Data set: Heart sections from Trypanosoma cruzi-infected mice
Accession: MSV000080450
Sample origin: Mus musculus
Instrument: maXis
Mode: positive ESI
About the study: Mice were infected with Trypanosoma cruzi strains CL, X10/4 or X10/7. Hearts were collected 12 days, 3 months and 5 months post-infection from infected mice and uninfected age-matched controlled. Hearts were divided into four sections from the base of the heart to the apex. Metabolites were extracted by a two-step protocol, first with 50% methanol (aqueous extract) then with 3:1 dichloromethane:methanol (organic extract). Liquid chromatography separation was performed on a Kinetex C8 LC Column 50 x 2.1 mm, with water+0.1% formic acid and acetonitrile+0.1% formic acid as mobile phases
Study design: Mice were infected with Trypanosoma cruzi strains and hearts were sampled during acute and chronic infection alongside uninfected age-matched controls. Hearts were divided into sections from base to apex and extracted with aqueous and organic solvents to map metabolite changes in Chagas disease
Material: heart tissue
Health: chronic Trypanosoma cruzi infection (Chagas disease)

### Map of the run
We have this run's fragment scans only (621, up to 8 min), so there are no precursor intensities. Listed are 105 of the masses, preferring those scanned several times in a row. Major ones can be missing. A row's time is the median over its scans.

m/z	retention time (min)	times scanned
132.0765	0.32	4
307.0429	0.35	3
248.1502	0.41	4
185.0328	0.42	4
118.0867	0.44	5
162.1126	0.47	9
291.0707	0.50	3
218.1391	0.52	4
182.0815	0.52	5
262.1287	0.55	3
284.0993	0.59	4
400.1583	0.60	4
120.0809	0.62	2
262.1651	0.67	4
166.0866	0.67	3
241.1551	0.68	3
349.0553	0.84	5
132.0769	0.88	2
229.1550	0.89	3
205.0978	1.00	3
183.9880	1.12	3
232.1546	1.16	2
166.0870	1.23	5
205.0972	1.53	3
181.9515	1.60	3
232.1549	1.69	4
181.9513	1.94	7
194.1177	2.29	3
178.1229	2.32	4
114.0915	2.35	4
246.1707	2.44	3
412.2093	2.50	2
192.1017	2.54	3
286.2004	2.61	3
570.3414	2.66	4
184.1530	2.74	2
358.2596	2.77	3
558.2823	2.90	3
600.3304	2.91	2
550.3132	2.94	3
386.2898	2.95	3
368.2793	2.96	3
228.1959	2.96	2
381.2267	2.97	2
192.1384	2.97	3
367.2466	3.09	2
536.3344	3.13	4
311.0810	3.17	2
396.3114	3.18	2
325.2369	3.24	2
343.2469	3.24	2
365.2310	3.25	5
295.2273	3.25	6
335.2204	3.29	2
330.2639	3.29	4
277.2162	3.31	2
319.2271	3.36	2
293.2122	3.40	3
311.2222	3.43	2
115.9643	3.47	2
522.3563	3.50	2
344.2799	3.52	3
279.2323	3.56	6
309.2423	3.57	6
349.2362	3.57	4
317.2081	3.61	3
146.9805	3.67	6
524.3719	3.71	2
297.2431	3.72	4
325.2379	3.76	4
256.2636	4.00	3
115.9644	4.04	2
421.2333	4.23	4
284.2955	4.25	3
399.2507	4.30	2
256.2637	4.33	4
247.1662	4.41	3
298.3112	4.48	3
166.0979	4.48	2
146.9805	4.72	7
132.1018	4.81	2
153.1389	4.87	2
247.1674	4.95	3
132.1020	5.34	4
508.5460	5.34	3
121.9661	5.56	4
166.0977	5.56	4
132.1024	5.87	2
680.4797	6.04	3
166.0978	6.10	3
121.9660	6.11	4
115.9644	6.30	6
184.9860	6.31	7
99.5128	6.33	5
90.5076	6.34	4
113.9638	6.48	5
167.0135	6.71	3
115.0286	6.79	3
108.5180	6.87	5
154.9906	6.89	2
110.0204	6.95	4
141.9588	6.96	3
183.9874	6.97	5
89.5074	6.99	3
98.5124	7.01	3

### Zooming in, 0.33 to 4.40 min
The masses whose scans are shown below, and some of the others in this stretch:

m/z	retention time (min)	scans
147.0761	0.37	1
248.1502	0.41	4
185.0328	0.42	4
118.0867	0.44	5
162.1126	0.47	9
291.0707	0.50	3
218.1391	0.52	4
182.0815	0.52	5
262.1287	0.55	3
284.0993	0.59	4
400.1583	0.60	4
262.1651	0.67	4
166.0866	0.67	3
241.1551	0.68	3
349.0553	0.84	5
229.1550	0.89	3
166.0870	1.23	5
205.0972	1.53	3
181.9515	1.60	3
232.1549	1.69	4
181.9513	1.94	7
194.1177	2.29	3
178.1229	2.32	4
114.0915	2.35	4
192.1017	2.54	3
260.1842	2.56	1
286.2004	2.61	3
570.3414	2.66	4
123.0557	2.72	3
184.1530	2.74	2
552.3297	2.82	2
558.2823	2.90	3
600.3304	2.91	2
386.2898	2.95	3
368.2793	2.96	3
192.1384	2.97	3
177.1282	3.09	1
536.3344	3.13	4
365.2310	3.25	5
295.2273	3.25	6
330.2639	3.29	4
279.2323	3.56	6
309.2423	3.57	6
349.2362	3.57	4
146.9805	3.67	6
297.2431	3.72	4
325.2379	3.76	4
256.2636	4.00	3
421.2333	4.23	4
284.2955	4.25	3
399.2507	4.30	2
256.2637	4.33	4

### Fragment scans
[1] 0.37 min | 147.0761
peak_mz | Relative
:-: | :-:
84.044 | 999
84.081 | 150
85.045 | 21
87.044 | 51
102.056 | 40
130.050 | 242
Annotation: Likely Glutamine, NC(=O)CCC(N)C(=O)O (C5H10N2O3, [M+H]+). Estimated probability 0.90. Likely class: Carboxylic acids and derivatives.
Structure candidates for C5H10N2O3 [M+H]+, most likely first:
  Glutamine, NC(=O)CCC(N)C(=O)O: 0.90
  something else: 0.10
Fragment ions:
  130.050 C5H8NO3+ (NH3 lost)
  87.044 C4H7O2+ (CH4N2O lost)
  84.044 C4H6NO+ (CH5NO2 lost)

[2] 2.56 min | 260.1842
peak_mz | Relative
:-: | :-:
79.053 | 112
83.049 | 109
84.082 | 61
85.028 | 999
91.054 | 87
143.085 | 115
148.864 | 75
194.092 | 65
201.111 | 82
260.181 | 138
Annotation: Best ion formula, uncertain: C13H26NO4+. Estimated probability 0.80.
Fragment ions:
  201.111 C10H17O4+ (C3H9N lost)
  143.085 C11H11+
  91.054 C7H7+
  85.028 C4H5O2+ (C9H21NO2 lost)
  84.082 C5H10N+ (C8H16O4 lost)
  83.049 C5H7O+ (C8H19NO3 lost)
  79.053 C6H7+

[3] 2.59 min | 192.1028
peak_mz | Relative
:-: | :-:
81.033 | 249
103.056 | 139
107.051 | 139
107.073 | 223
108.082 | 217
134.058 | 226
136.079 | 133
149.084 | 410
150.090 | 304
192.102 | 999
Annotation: Best ion formula, uncertain: C11H14NO2+. Estimated probability 0.82.
Fragment ions:
  192.102 C11H14NO2+ (precursor)
  108.082 C7H10N+ (C4H4O2 lost)
  103.056 C8H7+ (C3H7NO2 lost)
  81.033 C5H5O+ (C6H9NO lost)

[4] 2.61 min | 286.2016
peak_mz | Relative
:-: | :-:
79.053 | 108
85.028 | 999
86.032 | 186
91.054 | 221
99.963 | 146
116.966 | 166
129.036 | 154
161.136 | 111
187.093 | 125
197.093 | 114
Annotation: Best ion formula, uncertain: C15H28NO4+. Estimated probability 0.56.
Fragment ions:
  91.054 C7H7+
  85.028 C4H5O2+

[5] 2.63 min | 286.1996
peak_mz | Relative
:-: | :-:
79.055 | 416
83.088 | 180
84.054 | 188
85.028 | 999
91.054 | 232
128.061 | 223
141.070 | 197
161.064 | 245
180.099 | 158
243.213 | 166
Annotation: Best ion formula, uncertain: C15H28NO4+. Estimated probability 0.53.
Fragment ions:
  141.070 C11H9+
  91.054 C7H7+
  85.028 C4H5O2+
  79.055 C6H7+

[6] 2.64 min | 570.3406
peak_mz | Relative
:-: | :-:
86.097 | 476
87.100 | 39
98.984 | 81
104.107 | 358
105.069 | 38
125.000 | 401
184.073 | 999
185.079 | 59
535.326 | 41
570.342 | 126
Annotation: Formula candidates: C31H49NNaO7+, score 0.27. Small ions: 104.107 C5H14NO+, 86.097 C5H12N+.

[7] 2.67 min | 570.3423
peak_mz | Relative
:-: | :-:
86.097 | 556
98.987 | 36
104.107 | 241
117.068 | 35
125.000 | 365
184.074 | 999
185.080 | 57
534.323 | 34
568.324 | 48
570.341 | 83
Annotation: Formula candidates: C31H49NNaO7+, score 0.17. Small ions: 104.107 C5H14NO+, 86.097 C5H12N+.

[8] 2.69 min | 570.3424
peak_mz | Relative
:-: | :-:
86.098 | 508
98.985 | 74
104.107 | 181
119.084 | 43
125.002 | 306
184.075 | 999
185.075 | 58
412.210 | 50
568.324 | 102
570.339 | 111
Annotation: Small ions: 104.107 C5H14NO+, 86.098 C5H12N+.

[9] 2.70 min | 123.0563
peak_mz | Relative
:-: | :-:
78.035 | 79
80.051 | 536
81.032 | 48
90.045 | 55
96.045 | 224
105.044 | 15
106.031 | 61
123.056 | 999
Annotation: Likely Nicotinamide, NC(=O)c1cccnc1 (C6H6N2O, [M+H]+). Estimated probability 0.80. Likely class: Pyridines and derivatives. A better scan would help confirm this.
Structure candidates for C6H6N2O [M+H]+, most likely first:
  Nicotinamide, NC(=O)c1cccnc1: 0.80
  something else: 0.20
Fragment ions:
  123.056 C6H7N2O+ (precursor)
  96.045 C5H6NO+ (HCN lost)
  81.032 C5H5O+ (CH2N2 lost)
  80.051 C5H6N+ (HNCO lost)
  78.035 C5H4N+ (CH3NO lost)

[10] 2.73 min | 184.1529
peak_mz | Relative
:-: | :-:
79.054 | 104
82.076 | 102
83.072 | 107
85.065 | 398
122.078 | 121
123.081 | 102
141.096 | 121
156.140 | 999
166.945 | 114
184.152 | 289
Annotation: Likely inorganic or metal-containing ion. A better scan would help confirm this. Estimated probability 0.78.

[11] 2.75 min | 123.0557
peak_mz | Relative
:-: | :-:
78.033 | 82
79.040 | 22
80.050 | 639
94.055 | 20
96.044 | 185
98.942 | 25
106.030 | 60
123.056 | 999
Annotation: Likely Nicotinamide, NC(=O)c1cccnc1 (C6H6N2O, [M+H]+). Estimated probability 0.90. Likely class: Pyridines and derivatives.
Structure candidates for C6H6N2O [M+H]+, most likely first:
  Nicotinamide, NC(=O)c1cccnc1: 0.90
  something else: 0.10
Fragment ions:
  123.056 C6H7N2O+ (precursor)
  106.030 C6H4NO+ (NH3 lost)
  96.044 C5H6NO+ (HCN lost)
  80.050 C5H6N+ (HNCO lost)
  78.033 C5H4N+ (CH3NO lost)

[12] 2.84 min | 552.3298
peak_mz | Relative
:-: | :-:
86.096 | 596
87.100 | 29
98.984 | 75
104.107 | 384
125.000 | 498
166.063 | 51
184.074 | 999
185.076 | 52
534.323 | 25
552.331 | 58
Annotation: Tentatively the lipid PC 18:1;O (C26H50NO9P, [M+H]+). Estimated probability 0.75.
Fragment ions:
  552.331 C26H51NO9P+ (precursor)
  184.074 C5H15NO4P+
  166.063 C5H13NO3P+
  125.000 C2H6O4P+
  104.107 C5H14NO+
  98.984 H4O4P+
  86.096 C5H12N+

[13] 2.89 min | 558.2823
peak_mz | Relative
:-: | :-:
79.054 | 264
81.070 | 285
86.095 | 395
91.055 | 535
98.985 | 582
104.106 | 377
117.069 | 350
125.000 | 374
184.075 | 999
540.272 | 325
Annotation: Mass differences fit H2O to 540.272. Small ions: 104.106 C5H14NO+, 91.055 C7H7+, 86.095 C5H12N+, 81.070 C6H9+.

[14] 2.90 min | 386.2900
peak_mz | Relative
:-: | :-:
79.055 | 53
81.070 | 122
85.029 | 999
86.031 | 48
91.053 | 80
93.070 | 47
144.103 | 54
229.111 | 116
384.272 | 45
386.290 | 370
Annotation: CAR 14:1;O, C21H39NO5, [M+H]+; acylcarnitine by its class-specific fragments.
Fragment ions:
  386.290 C21H40NO5+ (precursor)
  144.103 C7H14NO2+
  93.070 C7H9+
  91.053 C7H7+
  85.029 C4H5O2+
  81.070 C6H9+
  79.055 C6H7+

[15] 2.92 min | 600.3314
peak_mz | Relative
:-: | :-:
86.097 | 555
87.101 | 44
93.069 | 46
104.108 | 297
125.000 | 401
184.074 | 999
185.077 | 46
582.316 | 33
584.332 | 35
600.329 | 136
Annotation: Ion C30H51NO9P+, likely [M+H]+ of C30H50NO9P; structure open. Estimated probability 0.71. Likely class: Glycerophospholipids.
Fragment ions:
  600.329 C30H51NO9P+ (precursor)
  125.000 C2H6O4P+
  104.108 C5H14NO+
  93.069 C7H9+
  86.097 C5H12N+

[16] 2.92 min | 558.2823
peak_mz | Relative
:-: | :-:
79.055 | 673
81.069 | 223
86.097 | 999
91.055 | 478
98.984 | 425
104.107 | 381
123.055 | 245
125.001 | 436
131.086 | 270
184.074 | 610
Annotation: Small ions: 131.086 C10H11+, 104.107 C5H14NO+, 91.055 C7H7+, 86.097 C5H12N+, 79.055 C6H7+.

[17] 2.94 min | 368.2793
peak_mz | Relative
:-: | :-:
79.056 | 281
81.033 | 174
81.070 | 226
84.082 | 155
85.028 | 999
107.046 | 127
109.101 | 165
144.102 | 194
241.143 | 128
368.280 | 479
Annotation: Comes out with scan 14, and together they fit one molecule, C21H39NO5, as [M+H]+ there and [M+H-H2O]+ here. That would make the ion C21H38NO4+.
Fragment ions:
  368.280 C21H38NO4+ (precursor)
  241.143 C13H21O4+ (C8H17N lost)
  144.102 C7H14NO2+
  109.101 C8H13+
  85.028 C4H5O2+
  84.082 C5H10N+
  81.070 C6H9+
  81.033 C5H5O+

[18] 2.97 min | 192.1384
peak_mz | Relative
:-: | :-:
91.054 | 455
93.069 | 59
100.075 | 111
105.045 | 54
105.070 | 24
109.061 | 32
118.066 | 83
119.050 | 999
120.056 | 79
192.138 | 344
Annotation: Likely DEET, CCN(CC)C(=O)c1cccc(C)c1 (C12H17NO, [M+H]+). Estimated probability 0.89. Likely class: Benzene and substituted derivatives.
Structure candidates for C12H17NO [M+H]+, most likely first:
  DEET, CCN(CC)C(=O)c1cccc(C)c1: 0.89
  something else: 0.11
Fragment ions:
  192.138 C12H18NO+ (precursor)
  119.050 C8H7O+ (*C(=O)c1cccc(C)c1)
  118.066 C8H8N+ (C4H10O lost)
  100.075 C5H10NO+ (*C(=O)N(CC)CC)
  93.069 C7H9+ (*c1cccc(C)c1)
  91.054 C7H7+ (*c1cccc(C)c1)

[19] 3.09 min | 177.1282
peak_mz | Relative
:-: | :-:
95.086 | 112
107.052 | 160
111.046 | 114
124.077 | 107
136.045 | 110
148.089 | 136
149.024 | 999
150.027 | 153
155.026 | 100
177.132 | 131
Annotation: Best ion formula, uncertain: C12H17O+. Another ion of the same compound would help confirm this. Some main peaks are unassigned, so the spectrum may be mixed.

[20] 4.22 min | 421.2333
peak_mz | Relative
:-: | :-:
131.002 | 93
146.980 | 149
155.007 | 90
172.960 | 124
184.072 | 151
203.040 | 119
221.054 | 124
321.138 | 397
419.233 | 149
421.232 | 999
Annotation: Unassigned.

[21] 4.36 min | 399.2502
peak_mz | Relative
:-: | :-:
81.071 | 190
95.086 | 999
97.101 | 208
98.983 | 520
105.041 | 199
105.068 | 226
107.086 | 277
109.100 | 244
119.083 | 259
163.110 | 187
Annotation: Small ions: 107.086 C8H11+, 97.101 C7H13+, 81.071 C6H9+.

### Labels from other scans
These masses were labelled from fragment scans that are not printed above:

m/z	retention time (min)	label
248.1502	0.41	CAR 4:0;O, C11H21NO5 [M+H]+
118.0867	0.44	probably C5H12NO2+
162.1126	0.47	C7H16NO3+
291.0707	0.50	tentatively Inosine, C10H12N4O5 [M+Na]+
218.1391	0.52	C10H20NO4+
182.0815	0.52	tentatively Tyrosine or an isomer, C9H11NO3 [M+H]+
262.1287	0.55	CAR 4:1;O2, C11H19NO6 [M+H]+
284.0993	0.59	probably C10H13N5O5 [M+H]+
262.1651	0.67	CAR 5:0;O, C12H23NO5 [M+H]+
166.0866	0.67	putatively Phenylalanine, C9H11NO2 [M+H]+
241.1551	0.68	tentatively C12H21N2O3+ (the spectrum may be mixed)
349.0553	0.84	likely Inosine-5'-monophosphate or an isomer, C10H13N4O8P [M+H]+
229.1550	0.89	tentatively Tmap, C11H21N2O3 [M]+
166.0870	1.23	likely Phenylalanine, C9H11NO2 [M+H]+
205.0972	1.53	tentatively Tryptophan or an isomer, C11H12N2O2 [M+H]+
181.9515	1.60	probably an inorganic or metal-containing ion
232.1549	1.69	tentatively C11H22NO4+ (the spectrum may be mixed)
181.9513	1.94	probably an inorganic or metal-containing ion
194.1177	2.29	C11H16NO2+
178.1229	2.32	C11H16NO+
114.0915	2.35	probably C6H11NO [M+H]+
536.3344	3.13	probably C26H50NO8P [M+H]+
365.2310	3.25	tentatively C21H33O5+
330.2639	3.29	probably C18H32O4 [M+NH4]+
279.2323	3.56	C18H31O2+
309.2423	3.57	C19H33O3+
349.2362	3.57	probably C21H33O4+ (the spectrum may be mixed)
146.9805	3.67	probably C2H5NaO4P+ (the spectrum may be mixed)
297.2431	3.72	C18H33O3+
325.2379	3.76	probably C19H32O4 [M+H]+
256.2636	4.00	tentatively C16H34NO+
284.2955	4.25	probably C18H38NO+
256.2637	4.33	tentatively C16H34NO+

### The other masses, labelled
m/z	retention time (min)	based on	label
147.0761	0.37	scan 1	likely Glutamine, C5H10N2O3 [M+H]+
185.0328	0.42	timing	probably [M+K]+ of the molecule that gives 147.0761 (likely Glutamine)
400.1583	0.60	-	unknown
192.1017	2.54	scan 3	tentatively C11H14NO2+
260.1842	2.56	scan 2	tentatively C13H26NO4+
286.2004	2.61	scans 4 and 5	tentatively C15H28NO4+
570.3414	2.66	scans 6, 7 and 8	unknown
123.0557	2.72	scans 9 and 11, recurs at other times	likely Nicotinamide, C6H6N2O [M+H]+ (perhaps background, or a peak's tail)
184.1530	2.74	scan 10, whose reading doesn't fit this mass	unknown
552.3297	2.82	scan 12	tentatively PC 18:1;O, C26H50NO9P [M+H]+
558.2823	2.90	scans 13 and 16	unknown
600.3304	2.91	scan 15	probably C30H50NO9P [M+H]+
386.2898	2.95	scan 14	CAR 14:1;O, C21H39NO5 [M+H]+
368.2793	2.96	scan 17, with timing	probably [M+H-H2O]+ of the molecule that gives 386.2898 (CAR 14:1;O)
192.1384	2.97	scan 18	likely DEET, C12H17NO [M+H]+
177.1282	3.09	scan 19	tentatively C12H17O+ (the spectrum may be mixed)
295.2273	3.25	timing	probably [M+H-H2O]+ of the molecule that gives 330.2639 (C18H32O4)
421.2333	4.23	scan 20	unknown
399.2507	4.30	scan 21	unknown

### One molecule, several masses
- At 0.37 min, 2 masses probably come from one molecule, likely Glutamine (C5H10N2O3): 147.0761 [M+H]+ and 185.0328 [M+K]+.
- At 2.95 min, 2 masses probably come from one molecule, CAR 14:1;O (C21H39NO5): 386.2898 [M+H]+ and 368.2793 [M+H-H2O]+.
- At 3.29 min, 2 masses probably come from one molecule, C18H32O4: 330.2639 [M+NH4]+ and 295.2273 [M+H-H2O]+.